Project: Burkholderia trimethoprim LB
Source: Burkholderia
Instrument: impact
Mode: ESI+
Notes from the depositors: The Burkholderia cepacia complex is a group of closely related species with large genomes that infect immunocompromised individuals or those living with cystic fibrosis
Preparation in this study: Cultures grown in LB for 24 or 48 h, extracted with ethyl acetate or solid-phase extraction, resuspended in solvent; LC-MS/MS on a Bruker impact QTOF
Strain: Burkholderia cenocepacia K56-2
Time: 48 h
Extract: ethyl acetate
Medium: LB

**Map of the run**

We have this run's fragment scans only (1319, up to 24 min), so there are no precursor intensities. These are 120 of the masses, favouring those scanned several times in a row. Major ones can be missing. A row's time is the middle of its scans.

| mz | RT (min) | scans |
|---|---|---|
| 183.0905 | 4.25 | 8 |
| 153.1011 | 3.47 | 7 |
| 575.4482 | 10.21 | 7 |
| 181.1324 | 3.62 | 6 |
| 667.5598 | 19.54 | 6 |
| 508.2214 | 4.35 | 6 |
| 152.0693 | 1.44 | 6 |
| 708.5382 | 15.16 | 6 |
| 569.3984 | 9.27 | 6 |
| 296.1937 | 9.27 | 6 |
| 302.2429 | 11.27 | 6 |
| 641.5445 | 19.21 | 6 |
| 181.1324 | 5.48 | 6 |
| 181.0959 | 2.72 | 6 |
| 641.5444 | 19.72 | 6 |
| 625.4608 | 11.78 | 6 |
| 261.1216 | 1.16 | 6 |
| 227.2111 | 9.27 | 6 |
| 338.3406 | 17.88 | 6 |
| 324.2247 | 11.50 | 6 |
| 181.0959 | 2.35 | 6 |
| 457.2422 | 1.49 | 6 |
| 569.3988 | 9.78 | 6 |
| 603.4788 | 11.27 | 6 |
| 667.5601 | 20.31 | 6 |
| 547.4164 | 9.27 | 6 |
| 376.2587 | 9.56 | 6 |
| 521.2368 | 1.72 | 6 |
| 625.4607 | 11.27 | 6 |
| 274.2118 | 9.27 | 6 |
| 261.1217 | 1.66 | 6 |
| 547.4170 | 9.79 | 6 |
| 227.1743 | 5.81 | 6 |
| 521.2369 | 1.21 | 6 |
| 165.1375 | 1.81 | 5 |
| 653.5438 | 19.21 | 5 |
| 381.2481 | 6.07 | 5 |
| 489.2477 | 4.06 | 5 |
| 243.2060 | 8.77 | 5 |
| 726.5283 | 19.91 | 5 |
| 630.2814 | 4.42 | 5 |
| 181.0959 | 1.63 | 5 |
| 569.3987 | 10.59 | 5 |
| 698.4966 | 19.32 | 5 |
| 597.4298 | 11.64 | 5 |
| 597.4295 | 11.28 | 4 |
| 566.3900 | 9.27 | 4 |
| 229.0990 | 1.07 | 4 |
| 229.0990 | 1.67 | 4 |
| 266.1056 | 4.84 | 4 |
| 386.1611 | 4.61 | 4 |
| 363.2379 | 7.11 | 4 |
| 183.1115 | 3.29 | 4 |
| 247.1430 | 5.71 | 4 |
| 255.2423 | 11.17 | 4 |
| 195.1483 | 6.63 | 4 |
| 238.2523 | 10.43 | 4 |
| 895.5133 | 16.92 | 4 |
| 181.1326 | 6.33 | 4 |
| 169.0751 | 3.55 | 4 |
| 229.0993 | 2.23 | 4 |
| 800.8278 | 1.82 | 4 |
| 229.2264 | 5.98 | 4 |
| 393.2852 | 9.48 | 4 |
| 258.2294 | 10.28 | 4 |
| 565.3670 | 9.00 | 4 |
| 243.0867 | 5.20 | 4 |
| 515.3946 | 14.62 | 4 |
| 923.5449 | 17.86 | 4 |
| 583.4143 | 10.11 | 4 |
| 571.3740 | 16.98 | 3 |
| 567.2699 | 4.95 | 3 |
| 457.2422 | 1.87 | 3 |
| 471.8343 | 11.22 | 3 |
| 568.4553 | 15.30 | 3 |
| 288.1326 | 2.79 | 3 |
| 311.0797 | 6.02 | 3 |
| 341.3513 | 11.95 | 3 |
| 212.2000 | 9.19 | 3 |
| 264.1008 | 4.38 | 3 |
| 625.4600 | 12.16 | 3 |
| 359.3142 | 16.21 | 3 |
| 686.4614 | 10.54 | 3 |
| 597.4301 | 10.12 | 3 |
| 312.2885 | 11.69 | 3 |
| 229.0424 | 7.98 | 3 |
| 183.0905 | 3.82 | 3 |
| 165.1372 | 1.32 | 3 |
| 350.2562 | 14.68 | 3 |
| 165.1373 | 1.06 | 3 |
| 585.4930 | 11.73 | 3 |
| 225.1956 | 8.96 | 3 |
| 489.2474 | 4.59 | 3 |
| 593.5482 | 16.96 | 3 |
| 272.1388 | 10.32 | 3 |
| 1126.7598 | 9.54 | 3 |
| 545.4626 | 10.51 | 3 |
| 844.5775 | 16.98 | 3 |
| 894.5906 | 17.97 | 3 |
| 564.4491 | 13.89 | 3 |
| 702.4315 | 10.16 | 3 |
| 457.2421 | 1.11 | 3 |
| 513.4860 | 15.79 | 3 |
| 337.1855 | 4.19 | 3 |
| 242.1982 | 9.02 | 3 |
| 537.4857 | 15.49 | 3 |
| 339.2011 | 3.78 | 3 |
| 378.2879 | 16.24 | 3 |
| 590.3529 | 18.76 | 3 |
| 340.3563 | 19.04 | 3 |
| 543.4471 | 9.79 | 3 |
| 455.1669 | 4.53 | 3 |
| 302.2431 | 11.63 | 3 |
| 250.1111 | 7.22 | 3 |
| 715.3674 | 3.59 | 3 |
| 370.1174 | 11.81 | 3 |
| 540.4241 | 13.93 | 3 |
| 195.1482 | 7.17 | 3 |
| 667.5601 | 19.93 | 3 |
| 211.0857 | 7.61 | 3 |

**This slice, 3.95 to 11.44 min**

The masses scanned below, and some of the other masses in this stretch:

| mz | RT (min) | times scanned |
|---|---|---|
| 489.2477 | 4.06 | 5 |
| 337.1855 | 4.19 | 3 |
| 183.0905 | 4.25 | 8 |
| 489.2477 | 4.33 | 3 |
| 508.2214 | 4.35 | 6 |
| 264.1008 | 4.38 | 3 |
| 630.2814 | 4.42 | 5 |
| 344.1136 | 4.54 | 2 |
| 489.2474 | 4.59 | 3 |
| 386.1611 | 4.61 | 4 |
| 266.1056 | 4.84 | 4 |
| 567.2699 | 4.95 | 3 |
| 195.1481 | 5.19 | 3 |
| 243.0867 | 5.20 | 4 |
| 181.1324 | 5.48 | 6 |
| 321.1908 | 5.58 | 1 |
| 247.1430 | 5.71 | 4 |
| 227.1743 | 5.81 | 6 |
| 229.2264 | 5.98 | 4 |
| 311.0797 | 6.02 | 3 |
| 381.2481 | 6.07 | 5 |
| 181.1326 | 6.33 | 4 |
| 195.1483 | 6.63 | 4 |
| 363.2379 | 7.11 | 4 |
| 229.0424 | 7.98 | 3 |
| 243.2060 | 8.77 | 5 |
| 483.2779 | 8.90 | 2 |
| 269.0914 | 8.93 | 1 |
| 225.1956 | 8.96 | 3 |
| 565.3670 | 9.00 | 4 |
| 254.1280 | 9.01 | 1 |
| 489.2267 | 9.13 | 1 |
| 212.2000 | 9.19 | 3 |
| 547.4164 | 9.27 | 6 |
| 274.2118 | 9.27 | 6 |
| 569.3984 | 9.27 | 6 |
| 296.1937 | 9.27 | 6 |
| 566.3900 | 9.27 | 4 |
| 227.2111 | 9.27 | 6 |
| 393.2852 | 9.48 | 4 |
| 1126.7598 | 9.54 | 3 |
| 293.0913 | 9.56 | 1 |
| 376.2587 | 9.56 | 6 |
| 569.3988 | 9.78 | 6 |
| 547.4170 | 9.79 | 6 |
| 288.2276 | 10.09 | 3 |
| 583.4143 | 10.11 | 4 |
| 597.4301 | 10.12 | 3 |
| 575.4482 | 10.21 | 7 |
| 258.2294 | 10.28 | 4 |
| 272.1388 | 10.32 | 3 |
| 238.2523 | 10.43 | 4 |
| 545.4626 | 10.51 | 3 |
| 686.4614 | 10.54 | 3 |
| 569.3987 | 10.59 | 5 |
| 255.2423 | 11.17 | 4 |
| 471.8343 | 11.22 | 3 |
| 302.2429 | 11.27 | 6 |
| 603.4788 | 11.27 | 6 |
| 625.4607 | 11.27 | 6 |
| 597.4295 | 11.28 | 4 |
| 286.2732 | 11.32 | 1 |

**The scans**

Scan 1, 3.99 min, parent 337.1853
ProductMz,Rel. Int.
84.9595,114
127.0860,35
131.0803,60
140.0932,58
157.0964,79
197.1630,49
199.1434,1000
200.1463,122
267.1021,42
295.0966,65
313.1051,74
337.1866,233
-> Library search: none. Formula candidates: C16H25N4O4+, score 0.16. Low-mass fragments fit 157.0964 C7H13N2O2+, 131.0803 C5H11N2O2+.

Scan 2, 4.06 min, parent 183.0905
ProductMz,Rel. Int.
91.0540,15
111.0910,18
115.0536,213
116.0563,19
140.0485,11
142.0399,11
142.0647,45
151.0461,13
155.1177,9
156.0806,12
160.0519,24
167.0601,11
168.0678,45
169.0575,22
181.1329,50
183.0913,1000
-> [M+H]+ of C12H10N2, probably Harman, Cc1nccc2c1[nH]c1ccccc12. Likely class: Harmala alkaloids.
Peak formulas, by exact mass: 183.0913 = precursor; 168.0678 = C11H8N2+•; 167.0601 = C11H7N2+ (loss of CH4); 156.0806 = C11H10N+ (loss of HCN); 142.0647 = C10H8N+ (loss of C2H3N); 140.0485 = C10H6N+ (loss of C2H5N); 115.0536 = C9H7+ (loss of C3H4N2); 91.0540 = C7H7+ (loss of C5H4N2)
Chance of each structure for C12H10N2 [M+H]+: 89% Harman, Cc1nccc2c1[nH]c1ccccc12; 11% other

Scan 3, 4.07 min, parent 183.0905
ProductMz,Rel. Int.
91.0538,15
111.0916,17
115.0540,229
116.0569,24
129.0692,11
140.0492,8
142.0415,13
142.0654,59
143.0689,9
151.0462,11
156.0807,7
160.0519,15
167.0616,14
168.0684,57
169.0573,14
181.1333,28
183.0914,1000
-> [M+H]+ of C12H10N2, probably Harman, Cc1nccc2c1[nH]c1ccccc12. Likely class: Harmala alkaloids. A better scan would help confirm this.
Peak formulas, by exact mass: 183.0914 = precursor; 142.0654 = C10H8N+ (loss of C2H3N); 129.0692 = C10H9+ (loss of C2H2N2); 115.0540 = C9H7+ (loss of C3H4N2); 91.0538 = C7H7+ (loss of C5H4N2)
Chance of each structure for C12H10N2 [M+H]+: 85% Harman, Cc1nccc2c1[nH]c1ccccc12; 15% other

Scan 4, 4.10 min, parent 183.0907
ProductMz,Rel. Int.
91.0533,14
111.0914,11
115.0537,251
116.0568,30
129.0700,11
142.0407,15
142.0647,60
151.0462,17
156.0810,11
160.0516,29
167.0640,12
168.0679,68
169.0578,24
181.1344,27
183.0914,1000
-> Tentatively Harman, Cc1nccc2c1[nH]c1ccccc12 or a related isomer (C12H10N2, [M+H]+). A better scan would help confirm this.
Peak formulas, by exact mass: 183.0914 = precursor; 168.0679 = C11H8N2+•; 156.0810 = C11H10N+ (loss of HCN); 142.0647 = C10H8N+ (loss of C2H3N); 129.0700 = C10H9+ (loss of C2H2N2); 115.0537 = C9H7+ (loss of C3H4N2); 91.0533 = C7H7+ (loss of C5H4N2)
Chance of each structure for C12H10N2 [M+H]+: 40% Harman, Cc1nccc2c1[nH]c1ccccc12; 3% Marinoquinoline A, Cc1nc2ccccc2c2cc[nH]c12; 57% other

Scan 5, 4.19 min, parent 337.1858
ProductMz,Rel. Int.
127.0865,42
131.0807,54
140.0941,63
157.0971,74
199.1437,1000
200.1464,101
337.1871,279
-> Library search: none. Formula candidates: C16H25N4O4+, score 0.59. Top candidate: [M+H]+ of C16H24N4O4. If C16H25N4O4+: assigned product ions: 199.1437 C10H19N2O2+, 157.0971 C7H13N2O2+, 131.0807 C5H11N2O2+, 127.0865 C6H11N2O+.

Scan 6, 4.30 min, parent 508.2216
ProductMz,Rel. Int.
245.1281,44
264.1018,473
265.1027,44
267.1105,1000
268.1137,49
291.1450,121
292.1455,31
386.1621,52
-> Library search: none. Formula candidates: C26H35N3NaO4S+, score 0.14.

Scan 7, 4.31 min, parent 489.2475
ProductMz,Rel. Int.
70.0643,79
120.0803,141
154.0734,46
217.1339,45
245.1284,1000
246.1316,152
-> Ion formula C28H33N4O4+; adduct and structure open.

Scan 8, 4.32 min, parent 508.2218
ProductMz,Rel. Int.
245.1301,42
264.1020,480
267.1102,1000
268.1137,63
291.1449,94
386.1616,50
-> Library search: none. Formula candidates: C26H35N3NaO4S+, score 0.12.

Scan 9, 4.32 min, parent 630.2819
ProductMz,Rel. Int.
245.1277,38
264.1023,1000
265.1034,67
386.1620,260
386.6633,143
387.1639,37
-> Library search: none. Formula candidates: C32H44N3O8S+, score 0.09.

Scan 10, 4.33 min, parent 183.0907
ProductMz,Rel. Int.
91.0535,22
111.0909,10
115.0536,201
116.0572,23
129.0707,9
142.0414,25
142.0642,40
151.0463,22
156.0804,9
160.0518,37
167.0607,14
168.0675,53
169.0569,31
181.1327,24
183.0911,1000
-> [M+H]+ of C12H10N2, probably Harman, Cc1nccc2c1[nH]c1ccccc12.
Peak formulas, by exact mass: 183.0911 = precursor; 168.0675 = C11H8N2+•; 156.0804 = C11H10N+ (loss of HCN); 142.0642 = C10H8N+ (loss of C2H3N); 115.0536 = C9H7+ (loss of C3H4N2); 91.0535 = C7H7+ (loss of C5H4N2)
Chance of each structure for C12H10N2 [M+H]+: 89% Harman, Cc1nccc2c1[nH]c1ccccc12; 11% other

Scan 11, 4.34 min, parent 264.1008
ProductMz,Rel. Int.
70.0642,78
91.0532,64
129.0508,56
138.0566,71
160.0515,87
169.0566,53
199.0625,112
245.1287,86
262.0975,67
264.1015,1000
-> Tentative composition C17H14NO2+. A better scan would help confirm this.

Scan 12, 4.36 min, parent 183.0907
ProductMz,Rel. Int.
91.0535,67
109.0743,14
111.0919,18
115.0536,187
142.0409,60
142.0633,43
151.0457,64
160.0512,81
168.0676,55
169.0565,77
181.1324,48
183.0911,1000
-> C12H10N2, seen as [M+H]+; assigned to Harman, Cc1nccc2c1[nH]c1ccccc12.

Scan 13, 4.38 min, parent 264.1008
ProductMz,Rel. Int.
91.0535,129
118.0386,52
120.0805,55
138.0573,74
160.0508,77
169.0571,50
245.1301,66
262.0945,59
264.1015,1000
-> Tentative composition C17H14NO2+. A better scan would help confirm this.

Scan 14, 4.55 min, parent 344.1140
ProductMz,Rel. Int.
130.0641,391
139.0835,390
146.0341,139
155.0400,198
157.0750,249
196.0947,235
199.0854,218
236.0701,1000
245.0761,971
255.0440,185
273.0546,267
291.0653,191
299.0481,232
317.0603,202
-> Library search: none. No formula scored well. Low-mass fragments fit 157.0750 C10H9N2+, 130.0641 C9H8N+.

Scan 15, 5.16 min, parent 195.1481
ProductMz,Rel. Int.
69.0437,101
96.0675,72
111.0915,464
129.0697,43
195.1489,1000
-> Ion formula C11H19N2O+; adduct and structure open.
Peak formulas, by exact mass: 195.1489 = precursor; 111.0915 = C6H11N2+ (loss of C5H8O); 69.0437 = C3H5N2+

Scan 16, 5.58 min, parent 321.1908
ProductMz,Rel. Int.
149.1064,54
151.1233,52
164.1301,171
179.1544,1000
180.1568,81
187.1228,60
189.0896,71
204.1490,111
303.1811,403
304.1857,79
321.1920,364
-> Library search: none. No formula scored well. Precursor loses H2O to 303.1811. Low-mass fragments fit 149.1064 C9H13N2+.

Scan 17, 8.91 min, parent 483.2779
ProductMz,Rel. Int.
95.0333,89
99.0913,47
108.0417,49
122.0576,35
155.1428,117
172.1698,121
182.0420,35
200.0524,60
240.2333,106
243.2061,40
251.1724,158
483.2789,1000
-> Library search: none. No formula scored well. Low-mass fragments fit 155.1428 C10H19O+, 99.0913 C5H11N2+.

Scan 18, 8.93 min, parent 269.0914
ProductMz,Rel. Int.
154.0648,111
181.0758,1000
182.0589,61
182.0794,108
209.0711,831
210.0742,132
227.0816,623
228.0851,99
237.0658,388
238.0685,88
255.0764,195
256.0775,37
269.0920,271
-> C15H13N2O3+; most likely C15H12N2O3 as [M+H]+. No structure assigned.

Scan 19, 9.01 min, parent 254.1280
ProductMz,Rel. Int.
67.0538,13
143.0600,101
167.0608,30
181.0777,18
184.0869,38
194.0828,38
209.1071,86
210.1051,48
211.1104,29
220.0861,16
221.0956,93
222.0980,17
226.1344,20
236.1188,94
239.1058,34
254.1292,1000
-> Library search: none. No formula scored well. Precursor loses CH3NO to 209.1071. Low-mass fragments fit 143.0600 C9H7N2+, 67.0538 C5H7+.

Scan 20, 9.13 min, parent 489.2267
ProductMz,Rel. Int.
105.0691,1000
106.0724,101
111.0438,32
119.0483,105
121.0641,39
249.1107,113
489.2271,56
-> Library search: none. Formula candidates: C18H37N2O13+, score 0.39. Low-mass fragments fit 105.0691 C8H9+.

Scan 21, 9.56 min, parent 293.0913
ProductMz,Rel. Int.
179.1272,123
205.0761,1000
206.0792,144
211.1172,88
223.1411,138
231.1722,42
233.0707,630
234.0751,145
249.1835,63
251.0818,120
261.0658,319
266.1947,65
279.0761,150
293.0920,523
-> Tentative composition C17H13N2O3+. A better scan would help confirm this.

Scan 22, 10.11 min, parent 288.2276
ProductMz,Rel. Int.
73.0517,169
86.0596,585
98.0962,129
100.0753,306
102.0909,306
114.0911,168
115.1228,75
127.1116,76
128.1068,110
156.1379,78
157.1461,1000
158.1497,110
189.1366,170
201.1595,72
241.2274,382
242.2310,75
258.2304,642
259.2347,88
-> C14H30N3O3+; most likely C14H29N3O3 as [M+H]+. No structure assigned.
Peak formulas, by exact mass: 201.1595 = C10H21N2O2+ (loss of C4H9NO); 156.1379 = C9H18NO+; 128.1068 = C7H14NO+; 127.1116 = C8H15O+; 115.1228 = C6H15N2+; 114.0911 = C6H12NO+; 102.0909 = C5H12NO+; 100.0753 = C5H10NO+; 98.0962 = C6H12N+; 86.0596 = C4H8NO+

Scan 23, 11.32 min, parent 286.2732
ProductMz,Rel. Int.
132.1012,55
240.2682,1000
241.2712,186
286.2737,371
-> C17H36NO2+; most likely C17H35NO2 as [M+H]+. No structure assigned.
Peak formulas, by exact mass: 286.2737 = precursor; 240.2682 = C16H34N+ (loss of CH2O2); 132.1012 = C6H14NO2+
Chance of each structure for C17H35NO2 [M+H]+: 23% 2-(undecylamino)hexanoic acid, CCCCCCCCCCCNC(CCCC)C(=O)O; 11% 2-(dodecylamino)pentanoic acid, CCCCCCCCCCCCNC(CCC)C(=O)O; 9% 2-(ethylamino)pentadecanoic acid, CCCCCCCCCCCCCC(NCC)C(=O)O; 7% 2-(propylamino)tetradecanoic acid, CCCCCCCCCCCCC(NCCC)C(=O)O; 6% 2-(11-methyldodecylamino)butanoic acid, CCC(NCCCCCCCCCCC(C)C)C(=O)O; 44% other

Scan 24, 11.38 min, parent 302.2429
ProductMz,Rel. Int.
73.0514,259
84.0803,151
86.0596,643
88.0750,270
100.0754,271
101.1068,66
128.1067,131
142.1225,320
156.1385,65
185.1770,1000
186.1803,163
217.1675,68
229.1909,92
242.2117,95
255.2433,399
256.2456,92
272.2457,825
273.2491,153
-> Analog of Fragin (CCCCCCCC(=O)NCC(C(C)C)[N+]([O-])=NO); mass difference +28.0313, +C2H4. So [M+H]+ of C15H31N3O3. Reads as C2H4 more (chain two carbons longer, or two methyls).
Peak formulas, by exact mass: 229.1909 = C12H25N2O2+ (loss of C3H7NO); 156.1385 = C9H18NO+; 142.1225 = C8H16NO+; 128.1067 = C7H14NO+; 101.1068 = C5H13N2+; 100.0754 = C5H10NO+; 88.0750 = C4H10NO+; 86.0596 = C4H8NO+; 84.0803 = C5H10N+

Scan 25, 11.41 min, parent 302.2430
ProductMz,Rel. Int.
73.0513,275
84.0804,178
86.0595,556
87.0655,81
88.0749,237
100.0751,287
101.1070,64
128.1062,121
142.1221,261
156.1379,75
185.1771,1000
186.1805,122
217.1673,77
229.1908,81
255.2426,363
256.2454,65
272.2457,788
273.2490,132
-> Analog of Fragin (CCCCCCCC(=O)NCC(C(C)C)[N+]([O-])=NO); mass difference +28.0313, +C2H4. Ion C15H32N3O3+, neutral C15H31N3O3. Suggests C2H4 more (chain two carbons longer, or two methyls).
Peak formulas, by exact mass: 229.1908 = C12H25N2O2+ (loss of C3H7NO); 156.1379 = C9H18NO+; 142.1221 = C8H16NO+; 128.1062 = C7H14NO+; 101.1070 = C5H13N2+; 100.0751 = C5H10NO+; 88.0749 = C4H10NO+; 86.0595 = C4H8NO+; 84.0804 = C5H10N+

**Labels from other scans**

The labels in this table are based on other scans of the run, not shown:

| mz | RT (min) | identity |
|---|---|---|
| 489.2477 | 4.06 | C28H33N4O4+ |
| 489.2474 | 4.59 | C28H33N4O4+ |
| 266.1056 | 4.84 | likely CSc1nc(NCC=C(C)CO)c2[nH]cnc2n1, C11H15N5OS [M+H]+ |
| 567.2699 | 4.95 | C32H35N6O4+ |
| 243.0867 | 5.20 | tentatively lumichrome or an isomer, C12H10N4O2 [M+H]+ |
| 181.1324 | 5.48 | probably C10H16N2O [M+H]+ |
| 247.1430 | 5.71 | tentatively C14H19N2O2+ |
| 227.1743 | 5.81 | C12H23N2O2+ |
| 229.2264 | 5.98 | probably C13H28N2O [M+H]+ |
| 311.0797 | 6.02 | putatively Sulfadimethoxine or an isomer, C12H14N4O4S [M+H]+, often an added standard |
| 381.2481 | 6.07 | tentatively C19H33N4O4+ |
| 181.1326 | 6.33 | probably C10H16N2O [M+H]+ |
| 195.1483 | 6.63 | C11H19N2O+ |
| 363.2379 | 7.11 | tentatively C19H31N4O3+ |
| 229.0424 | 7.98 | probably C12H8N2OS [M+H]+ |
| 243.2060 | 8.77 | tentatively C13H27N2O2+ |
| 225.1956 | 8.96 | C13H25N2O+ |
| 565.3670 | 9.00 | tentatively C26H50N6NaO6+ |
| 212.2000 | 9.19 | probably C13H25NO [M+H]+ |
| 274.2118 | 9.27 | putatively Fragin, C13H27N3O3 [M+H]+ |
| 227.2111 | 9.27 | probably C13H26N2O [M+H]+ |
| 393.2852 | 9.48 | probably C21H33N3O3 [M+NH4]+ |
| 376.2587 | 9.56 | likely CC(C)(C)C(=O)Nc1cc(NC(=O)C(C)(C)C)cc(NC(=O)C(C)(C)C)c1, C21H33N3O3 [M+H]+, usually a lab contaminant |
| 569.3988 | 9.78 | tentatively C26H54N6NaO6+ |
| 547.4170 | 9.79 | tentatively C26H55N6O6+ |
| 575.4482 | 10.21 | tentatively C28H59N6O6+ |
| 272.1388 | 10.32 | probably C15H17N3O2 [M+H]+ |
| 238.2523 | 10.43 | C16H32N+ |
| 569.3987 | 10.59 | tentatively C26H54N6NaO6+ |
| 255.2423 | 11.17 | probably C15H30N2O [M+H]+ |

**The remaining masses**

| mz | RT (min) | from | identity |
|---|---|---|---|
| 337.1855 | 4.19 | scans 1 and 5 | unknown |
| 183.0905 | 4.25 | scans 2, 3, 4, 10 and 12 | likely Harman, C12H10N2 [M+H]+ |
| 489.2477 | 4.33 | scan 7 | probably C28H33N4O4+ |
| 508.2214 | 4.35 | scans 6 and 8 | unknown |
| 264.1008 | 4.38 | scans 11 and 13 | tentatively C17H14NO2+ |
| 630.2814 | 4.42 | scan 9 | unknown |
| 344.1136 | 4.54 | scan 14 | unknown |
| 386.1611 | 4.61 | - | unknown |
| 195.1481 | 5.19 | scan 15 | C11H19N2O+ |
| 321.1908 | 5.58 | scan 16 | unknown |
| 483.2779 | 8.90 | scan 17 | unknown |
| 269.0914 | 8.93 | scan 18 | probably C15H12N2O3 [M+H]+ |
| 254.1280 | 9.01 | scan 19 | unknown |
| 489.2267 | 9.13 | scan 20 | unknown |
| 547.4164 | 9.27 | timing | probably [2M+H]+ of the molecule that gives 274.2118 (putatively Fragin) |
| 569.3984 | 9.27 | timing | probably [2M+Na]+ of the molecule that gives 274.2118 (putatively Fragin) |
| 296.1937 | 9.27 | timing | probably [M+Na]+ of the molecule that gives 274.2118 (putatively Fragin) |
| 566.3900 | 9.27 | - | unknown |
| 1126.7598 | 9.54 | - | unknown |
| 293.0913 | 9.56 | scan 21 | tentatively C17H13N2O3+ |
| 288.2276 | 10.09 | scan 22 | probably C14H29N3O3 [M+H]+ |
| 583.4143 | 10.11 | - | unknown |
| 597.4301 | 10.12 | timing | probably [2M+Na]+ of the molecule that gives 288.2276 (C14H29N3O3) |
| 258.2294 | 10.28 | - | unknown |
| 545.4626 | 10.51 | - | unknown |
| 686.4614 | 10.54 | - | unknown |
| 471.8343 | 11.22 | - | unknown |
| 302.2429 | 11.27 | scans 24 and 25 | probably C15H31N3O3 [M+H]+ |
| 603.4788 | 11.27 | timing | probably [2M+H]+ of the molecule that gives 302.2429 (C15H31N3O3) |
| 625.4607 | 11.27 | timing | probably [2M+Na]+ of the molecule that gives 302.2429 (C15H31N3O3) |
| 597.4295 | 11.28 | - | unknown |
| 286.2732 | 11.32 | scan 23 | probably C17H35NO2 [M+H]+ |

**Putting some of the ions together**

- At 9.27 min, 4 masses probably come from one molecule, putatively Fragin (C13H27N3O3): 274.2118 [M+H]+, 296.1937 [M+Na]+, 547.4164 [2M+H]+ and 569.3984 [2M+Na]+.
- At 10.09 min, 2 masses probably come from one molecule, C14H29N3O3: 288.2276 [M+H]+ and 597.4301 [2M+Na]+.
- At 11.27 min, 3 masses probably come from one molecule, C15H31N3O3: 302.2429 [M+H]+, 603.4788 [2M+H]+ and 625.4607 [2M+Na]+.